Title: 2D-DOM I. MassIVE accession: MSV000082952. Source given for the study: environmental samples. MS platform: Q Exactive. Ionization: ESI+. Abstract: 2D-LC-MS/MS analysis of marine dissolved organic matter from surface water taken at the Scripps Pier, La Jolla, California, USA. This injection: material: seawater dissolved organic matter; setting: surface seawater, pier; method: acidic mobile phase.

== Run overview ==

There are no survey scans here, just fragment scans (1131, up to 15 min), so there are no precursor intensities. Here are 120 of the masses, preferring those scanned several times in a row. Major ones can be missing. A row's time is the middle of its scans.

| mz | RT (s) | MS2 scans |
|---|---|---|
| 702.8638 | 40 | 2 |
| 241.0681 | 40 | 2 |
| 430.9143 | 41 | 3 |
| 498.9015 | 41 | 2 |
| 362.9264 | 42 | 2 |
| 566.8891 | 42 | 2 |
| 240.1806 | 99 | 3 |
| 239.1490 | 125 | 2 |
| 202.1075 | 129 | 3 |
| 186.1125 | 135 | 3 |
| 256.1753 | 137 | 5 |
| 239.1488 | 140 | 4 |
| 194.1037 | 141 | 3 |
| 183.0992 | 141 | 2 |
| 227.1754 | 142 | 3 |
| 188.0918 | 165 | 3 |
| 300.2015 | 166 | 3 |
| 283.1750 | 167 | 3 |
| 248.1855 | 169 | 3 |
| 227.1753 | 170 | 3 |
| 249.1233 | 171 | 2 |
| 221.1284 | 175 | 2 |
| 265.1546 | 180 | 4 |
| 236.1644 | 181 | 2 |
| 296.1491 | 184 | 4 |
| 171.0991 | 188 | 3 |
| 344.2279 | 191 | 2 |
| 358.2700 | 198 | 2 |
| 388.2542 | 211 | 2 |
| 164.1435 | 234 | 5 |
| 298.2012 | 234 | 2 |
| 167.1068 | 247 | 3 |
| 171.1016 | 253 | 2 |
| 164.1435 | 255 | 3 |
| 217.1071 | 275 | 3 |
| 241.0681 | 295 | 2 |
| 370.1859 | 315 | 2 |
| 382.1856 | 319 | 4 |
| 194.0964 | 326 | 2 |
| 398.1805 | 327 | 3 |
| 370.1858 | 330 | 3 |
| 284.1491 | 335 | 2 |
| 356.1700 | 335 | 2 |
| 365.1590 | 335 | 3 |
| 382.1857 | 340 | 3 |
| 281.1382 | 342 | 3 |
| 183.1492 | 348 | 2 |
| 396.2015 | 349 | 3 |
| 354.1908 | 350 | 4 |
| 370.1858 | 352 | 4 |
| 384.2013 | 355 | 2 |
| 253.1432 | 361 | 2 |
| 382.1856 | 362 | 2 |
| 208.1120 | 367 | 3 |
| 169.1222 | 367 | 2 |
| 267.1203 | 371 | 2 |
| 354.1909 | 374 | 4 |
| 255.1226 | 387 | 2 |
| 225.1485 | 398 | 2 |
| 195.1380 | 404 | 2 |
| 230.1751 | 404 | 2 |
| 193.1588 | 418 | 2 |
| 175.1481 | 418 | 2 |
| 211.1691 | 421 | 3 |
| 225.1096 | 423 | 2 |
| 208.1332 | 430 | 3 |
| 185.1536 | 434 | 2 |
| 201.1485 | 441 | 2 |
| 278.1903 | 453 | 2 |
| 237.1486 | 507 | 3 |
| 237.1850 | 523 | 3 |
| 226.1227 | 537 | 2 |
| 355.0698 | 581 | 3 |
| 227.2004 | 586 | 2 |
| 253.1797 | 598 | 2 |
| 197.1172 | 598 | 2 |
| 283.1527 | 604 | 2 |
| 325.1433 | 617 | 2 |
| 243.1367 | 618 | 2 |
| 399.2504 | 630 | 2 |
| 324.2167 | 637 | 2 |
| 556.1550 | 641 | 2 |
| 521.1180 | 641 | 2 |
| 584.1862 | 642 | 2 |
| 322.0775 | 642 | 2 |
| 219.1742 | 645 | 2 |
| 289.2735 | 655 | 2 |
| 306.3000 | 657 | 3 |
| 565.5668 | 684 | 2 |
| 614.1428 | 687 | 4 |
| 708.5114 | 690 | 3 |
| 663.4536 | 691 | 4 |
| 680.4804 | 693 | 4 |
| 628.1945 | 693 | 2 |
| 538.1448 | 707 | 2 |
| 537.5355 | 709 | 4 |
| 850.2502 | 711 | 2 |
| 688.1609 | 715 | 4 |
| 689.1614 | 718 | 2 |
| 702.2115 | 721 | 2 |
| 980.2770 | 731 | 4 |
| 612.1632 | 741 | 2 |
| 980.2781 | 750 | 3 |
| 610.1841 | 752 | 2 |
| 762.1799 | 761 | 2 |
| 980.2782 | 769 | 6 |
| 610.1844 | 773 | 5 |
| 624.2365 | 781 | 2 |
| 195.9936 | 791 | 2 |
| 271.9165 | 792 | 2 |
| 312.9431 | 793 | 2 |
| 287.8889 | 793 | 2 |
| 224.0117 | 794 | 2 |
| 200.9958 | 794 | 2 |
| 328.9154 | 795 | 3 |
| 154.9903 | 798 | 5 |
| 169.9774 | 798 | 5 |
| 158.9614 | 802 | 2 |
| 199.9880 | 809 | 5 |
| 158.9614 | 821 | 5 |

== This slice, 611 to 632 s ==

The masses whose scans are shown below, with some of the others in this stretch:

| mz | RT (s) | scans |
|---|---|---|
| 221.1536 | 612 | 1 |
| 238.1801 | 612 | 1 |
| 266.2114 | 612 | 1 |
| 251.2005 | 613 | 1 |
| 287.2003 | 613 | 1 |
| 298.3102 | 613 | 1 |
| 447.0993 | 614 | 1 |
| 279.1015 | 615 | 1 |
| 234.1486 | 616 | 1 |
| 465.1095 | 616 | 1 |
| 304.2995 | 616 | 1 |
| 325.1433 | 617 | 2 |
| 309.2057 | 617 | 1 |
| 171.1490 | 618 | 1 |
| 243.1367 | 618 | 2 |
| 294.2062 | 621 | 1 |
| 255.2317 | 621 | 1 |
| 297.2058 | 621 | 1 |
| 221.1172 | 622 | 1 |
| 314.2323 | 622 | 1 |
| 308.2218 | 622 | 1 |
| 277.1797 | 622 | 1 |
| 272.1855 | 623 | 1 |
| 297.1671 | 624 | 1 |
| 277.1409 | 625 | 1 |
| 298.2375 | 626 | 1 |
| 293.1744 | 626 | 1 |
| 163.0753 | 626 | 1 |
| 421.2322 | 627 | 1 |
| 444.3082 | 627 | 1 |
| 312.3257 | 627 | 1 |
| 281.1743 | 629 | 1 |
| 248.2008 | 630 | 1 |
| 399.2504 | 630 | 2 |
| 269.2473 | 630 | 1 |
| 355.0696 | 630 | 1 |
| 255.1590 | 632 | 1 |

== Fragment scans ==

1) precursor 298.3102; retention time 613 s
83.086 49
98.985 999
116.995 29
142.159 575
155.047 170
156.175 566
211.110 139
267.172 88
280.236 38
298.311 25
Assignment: C19H40NO+; most likely C19H39NO as [M+H]+. No structure assigned. Much of the strong signal is not assigned to this ion.

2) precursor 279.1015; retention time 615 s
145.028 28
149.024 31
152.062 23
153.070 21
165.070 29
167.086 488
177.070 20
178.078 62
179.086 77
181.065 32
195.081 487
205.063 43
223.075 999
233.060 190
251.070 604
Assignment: Ion formula C18H15O3+; adduct and structure open.
Fragment ions:
- 167.086: C13H11+
- 179.086: C14H11+
- 195.081: C14H11O+ (loss of C4H4O2)
- 223.075: C15H11O2+ (loss of C3H4O)
- 233.060: C16H9O2+ (loss of C2H6O)
- 251.070: C16H11O3+ (loss of C2H4)

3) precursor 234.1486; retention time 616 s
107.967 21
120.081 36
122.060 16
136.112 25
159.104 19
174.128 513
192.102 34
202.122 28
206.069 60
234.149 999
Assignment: Ion formula C14H20NO2+; adduct and structure open.
Fragment ions:
- 120.081: C8H10N+
- 136.112: C9H14N+ (loss of C5H6O2)
- 174.128: C12H16N+ (loss of C2H4O2)
- 192.102: C11H14NO2+ (loss of C3H6)
- 202.122: C13H16NO+ (loss of CH4O)
- 234.149: C14H20NO2+ (precursor)

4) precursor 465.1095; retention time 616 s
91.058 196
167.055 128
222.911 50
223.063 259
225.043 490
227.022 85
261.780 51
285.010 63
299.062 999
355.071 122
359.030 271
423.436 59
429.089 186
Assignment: Reads as siloxane background ion.

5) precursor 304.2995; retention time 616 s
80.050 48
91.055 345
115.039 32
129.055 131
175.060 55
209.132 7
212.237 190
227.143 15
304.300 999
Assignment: Ion formula C21H38N+; adduct and structure open. Likely class: Benzene and substituted derivatives.
Fragment ions:
- 80.050: C5H6N+
- 91.055: C7H7+
- 212.237: C14H30N+ (loss of C7H8)
- 304.300: C21H38N+ (precursor)

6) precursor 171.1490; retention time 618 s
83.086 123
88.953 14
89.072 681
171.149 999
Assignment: C9H19N2O+; most likely C9H18N2O as [M+H]+. No structure assigned.
Fragment ions:
- 83.086: C6H11+ (loss of C3H8N2O)
- 89.072: C3H9N2O+ (loss of C6H10)
- 171.149: C9H19N2O+ (precursor)
Ranked candidates for C9H18N2O [M+H]+:
- 0.06 2-amino-N-cyclohexylpropanamide, CC(N)C(=O)NC1CCCCC1
- 0.04 2-(methylamino)-N-(1-methylcyclopentyl)acetamide, CNCC(=O)NC1(C)CCCC1
- 0.04 1-Cyclohexyl-3-ethylurea, CCNC(=O)NC1CCCCC1
- 0.86 none of these

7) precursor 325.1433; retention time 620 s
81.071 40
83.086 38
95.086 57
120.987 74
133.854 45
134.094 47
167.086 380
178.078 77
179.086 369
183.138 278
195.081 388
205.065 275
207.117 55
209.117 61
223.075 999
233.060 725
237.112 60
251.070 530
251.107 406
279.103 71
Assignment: Ion formula C20H21O4+; adduct and structure open.
Fragment ions:
- 95.086: C7H11+
- 167.086: C13H11+
- 179.086: C14H11+
- 195.081: C14H11O+
- 205.065: C15H9O+
- 207.117: C16H15+
- 209.117: C12H17O3+
- 223.075: C15H11O2+
- 237.112: C13H17O4+ (loss of C7H4)
- 251.070: C16H11O3+ (loss of C4H10O)
- 251.107: C17H15O2+ (loss of C3H6O2)
- 279.103: C18H15O3+ (loss of C2H6O)

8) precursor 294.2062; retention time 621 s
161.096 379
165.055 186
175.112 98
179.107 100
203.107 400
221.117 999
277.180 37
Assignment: Ion formula C17H28NO3+; adduct and structure open. Likely class: Benzene and substituted derivatives.
Fragment ions:
- 161.096: C11H13O+
- 165.055: C9H9O3+
- 175.112: C12H15O+
- 179.107: C11H15O2+
- 221.117: C13H17O3+ (loss of C4H11N)

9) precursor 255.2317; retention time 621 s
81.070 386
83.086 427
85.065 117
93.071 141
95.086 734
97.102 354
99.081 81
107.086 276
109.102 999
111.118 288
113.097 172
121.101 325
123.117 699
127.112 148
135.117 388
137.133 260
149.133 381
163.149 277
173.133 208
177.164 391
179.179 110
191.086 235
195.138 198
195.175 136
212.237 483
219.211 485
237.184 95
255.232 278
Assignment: Ion formula C16H31O2+; adduct and structure open.
Fragment ions:
- 81.070: C6H9+
- 83.086: C6H11+
- 85.065: C5H9O+
- 93.071: C7H9+
- 95.086: C7H11+
- 97.102: C7H13+
- 99.081: C6H11O+
- 107.086: C8H11+
- 109.102: C8H13+
- 111.118: C8H15+
- 113.097: C7H13O+
- 121.101: C9H13+
- 123.117: C9H15+
- 127.112: C8H15O+
- 135.117: C10H15+
- 137.133: C10H17+
- 177.164: C13H21+
- 179.179: C13H23+ (loss of C3H8O2)
- 195.175: C13H23O+ (loss of C3H8O)
- 219.211: C16H27+ (loss of 2 H2O)
- 255.232: C16H31O2+ (precursor)

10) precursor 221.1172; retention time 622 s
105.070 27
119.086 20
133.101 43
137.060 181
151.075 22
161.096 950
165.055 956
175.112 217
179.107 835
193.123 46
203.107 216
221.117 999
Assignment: Ion formula C13H17O3+; adduct and structure open.
Fragment ions:
- 133.101: C10H13+ (loss of C3H4O3)
- 137.060: C8H9O2+ (loss of C5H8O)
- 161.096: C11H13O+ (loss of C2H4O2)
- 165.055: C9H9O3+ (loss of C4H8)
- 175.112: C12H15O+ (loss of CH2O2)
- 179.107: C11H15O2+ (loss of C2H2O)
- 193.123: C12H17O2+ (loss of CO)
- 203.107: C13H15O2+ (loss of H2O)
- 221.117: C13H17O3+ (precursor)

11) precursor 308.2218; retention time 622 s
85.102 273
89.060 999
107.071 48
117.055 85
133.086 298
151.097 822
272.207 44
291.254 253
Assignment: Small ions: 133.086 C6H13O3+, 117.055 C5H9O3+, 89.060 C4H9O2+.

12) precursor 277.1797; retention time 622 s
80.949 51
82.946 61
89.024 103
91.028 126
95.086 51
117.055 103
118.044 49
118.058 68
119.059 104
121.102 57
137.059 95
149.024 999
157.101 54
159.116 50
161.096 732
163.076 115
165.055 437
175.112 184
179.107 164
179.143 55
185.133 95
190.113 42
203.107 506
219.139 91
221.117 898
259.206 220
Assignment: Ion formula C17H25O3+; adduct and structure open.
Fragment ions:
- 89.024: C3H5O3+
- 95.086: C7H11+
- 117.055: C5H9O3+
- 121.102: C9H13+
- 137.059: C8H9O2+
- 149.024: C8H5O3+
- 157.101: C12H13+
- 159.116: C12H15+
- 161.096: C11H13O+
- 163.076: C10H11O2+
- 165.055: C9H9O3+
- 175.112: C12H15O+
- 179.107: C11H15O2+ (loss of C6H10O)
- 179.143: C12H19O+ (loss of C5H6O2)
- 185.133: C14H17+ (loss of C3H8O3)
- 203.107: C13H15O2+ (loss of C4H10O)
- 219.139: C14H19O2+ (loss of C3H6O)
- 221.117: C13H17O3+ (loss of C4H8)

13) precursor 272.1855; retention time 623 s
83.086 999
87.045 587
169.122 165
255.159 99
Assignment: Ion formula C14H26NO4+; adduct and structure open.
Fragment ions:
- 83.086: C6H11+
- 87.045: C4H7O2+
- 169.122: C10H17O2+
- 255.159: C14H23O4+ (loss of NH3)

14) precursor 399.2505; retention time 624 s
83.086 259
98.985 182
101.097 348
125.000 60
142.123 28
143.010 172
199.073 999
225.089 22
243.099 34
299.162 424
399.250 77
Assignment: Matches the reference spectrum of Tri(butoxyethyl)phosphate. Formula C18H39O7P, ion [M+H]+, structure CCCCOCCOP(=O)(OCCOCCCC)OCCOCCCC. Belongs to Organic acids and derivatives / Organic phosphoric acids and derivatives.
Fragment ions:
- 83.086: C6H11+
- 98.985: H4O4P+
- 101.097: C6H13O+ from *CCOCCCC
- 125.000: C2H6O4P+
- 143.010: C2H8O5P+
- 199.073: C6H16O5P+
- 225.089: C8H18O5P+
- 243.099: C8H20O6P+
- 299.162: C12H28O6P+ from *OP(=O)(OCCOCCCC)OCCOCCCC
- 399.250: C18H40O7P+ (precursor)

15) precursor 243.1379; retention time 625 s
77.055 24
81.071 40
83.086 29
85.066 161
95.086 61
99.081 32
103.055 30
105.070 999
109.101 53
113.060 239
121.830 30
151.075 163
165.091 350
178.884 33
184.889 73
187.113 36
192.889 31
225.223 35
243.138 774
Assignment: Ion formula C16H19O2+; adduct and structure open. Likely class: Stilbenes.
Fragment ions:
- 85.066: C5H9O+
- 95.086: C7H11+
- 105.070: C8H9+
- 109.101: C8H13+
- 113.060: C6H9O2+
- 151.075: C9H11O2+ (loss of C7H8)
- 165.091: C10H13O2+ (loss of C6H6)
- 243.138: C16H19O2+ (precursor)

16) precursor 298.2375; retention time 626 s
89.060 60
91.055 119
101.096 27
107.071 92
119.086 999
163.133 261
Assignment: C17H32NO3+; most likely C17H28O3 as [M+NH4]+. No structure assigned. Likely class: Benzene and substituted derivatives.
Fragment ions:
- 91.055: C7H7+
- 107.071: C4H11O3+
- 119.086: C9H11+
- 163.133: C8H19O3+
Ranked candidates for C17H28O3 [M+NH4]+:
- 0.14 CCCCOCCOCCOC(C)(C)c1ccccc1 (in silico)
- 0.86 none of these

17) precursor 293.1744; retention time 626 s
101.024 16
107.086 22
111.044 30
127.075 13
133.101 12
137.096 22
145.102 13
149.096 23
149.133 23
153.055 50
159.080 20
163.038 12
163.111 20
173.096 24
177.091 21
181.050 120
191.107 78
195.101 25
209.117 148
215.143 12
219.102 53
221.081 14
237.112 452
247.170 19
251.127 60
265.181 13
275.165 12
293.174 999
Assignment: C17H25O4+; most likely C17H24O4 as [M+H]+. No structure assigned.
Fragment ions:
- 107.086: C8H11+
- 111.044: C6H7O2+
- 137.096: C9H13O+
- 149.096: C10H13O+
- 149.133: C11H17+
- 153.055: C8H9O3+
- 159.080: C11H11O+
- 163.111: C11H15O+
- 173.096: C12H13O+
- 177.091: C11H13O2+
- 181.050: C9H9O4+
- 191.107: C12H15O2+
- 195.101: C11H15O3+ (loss of C6H10O)
- 209.117: C12H17O3+ (loss of C5H8O)
- 219.102: C13H15O3+ (loss of C4H10O)
- 237.112: C13H17O4+ (loss of C4H8)
- 247.170: C16H23O2+ (loss of CH2O2)
- 251.127: C14H19O4+ (loss of C3H6)
- 293.174: C17H25O4+ (precursor)

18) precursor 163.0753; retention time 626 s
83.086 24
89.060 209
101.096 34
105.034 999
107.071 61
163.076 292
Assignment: Ion formula C10H11O2+; adduct and structure open.
Fragment ions:
- 105.034: C7H5O+ (loss of C3H6O)
- 163.076: C10H11O2+ (precursor)

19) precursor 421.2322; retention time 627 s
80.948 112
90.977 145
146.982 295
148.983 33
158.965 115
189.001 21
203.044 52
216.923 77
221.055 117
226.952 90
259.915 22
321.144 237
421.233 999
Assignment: Comes out with scan 14, and the two masses fit one molecule, C18H39O7P, as [M+H]+ there and [M+Na]+ here. Likely Tri(butoxyethyl)phosphate, CCCCOCCOP(=O)(OCCOCCCC)OCCOCCCC (C18H39O7P, [M+Na]+). Likely class: Organic phosphoric acids and derivatives. This ion alone may not settle the call.
Fragment ions:
- 146.982: C2H5NaO4P+
- 203.044: C6H13NaO4P+
- 221.055: C6H15NaO5P+
- 321.144: C12H27NaO6P+
- 421.233: C18H39NaO7P+ (precursor)

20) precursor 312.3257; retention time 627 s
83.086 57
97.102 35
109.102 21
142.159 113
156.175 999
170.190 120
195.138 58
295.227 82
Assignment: Ion formula C20H42NO+; adduct and structure open.
Fragment ions:
- 83.086: C6H11+
- 142.159: C9H20N+
- 156.175: C10H22N+
- 170.190: C11H24N+

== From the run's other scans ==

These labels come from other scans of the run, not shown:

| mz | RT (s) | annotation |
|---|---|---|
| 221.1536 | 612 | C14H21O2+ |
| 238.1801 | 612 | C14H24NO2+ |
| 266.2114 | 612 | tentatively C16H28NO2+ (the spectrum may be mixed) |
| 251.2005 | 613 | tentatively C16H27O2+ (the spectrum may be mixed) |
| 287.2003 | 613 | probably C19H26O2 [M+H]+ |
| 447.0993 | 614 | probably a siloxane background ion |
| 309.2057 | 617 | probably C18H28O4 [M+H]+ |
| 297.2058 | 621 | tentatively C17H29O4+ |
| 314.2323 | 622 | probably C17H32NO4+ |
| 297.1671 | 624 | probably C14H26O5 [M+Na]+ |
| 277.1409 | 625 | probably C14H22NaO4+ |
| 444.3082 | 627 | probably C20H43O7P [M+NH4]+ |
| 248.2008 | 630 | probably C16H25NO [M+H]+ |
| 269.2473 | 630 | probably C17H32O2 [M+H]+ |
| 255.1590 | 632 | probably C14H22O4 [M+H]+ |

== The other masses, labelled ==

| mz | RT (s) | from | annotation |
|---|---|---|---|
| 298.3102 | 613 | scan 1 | probably C19H39NO [M+H]+ (the spectrum may be mixed) |
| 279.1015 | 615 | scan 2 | C18H15O3+ |
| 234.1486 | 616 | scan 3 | C14H20NO2+ |
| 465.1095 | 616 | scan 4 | probably a siloxane background ion |
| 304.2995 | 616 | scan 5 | C21H38N+ |
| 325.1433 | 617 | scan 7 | C20H21O4+ |
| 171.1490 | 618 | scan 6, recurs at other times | probably C9H18N2O [M+H]+ (perhaps background, or a peak's tail) |
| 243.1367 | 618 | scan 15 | C16H19O2+ |
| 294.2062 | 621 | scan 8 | C17H28NO3+ |
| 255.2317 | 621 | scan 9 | C16H31O2+ |
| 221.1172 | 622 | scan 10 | C13H17O3+ |
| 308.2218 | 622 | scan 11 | unassigned |
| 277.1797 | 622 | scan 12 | C17H25O3+ |
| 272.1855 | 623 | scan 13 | C14H26NO4+ |
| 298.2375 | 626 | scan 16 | probably C17H28O3 [M+NH4]+ |
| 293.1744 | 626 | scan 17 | probably C17H24O4 [M+H]+ |
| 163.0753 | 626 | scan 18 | C10H11O2+ |
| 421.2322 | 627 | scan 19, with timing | probably [M+Na]+ of the molecule that gives 399.2504 (putatively Tri(butoxyethyl)phosphate), usually a lab contaminant |
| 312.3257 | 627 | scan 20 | C20H42NO+ |
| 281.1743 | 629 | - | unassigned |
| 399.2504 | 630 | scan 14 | putatively Tri(butoxyethyl)phosphate, C18H39O7P [M+H]+, usually a lab contaminant |
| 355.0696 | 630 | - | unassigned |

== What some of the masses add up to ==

- At 630 s, 2 masses probably come from one molecule, putatively Tri(butoxyethyl)phosphate (C18H39O7P), usually a lab contaminant: 399.2504 [M+H]+ and 421.2322 [M+Na]+.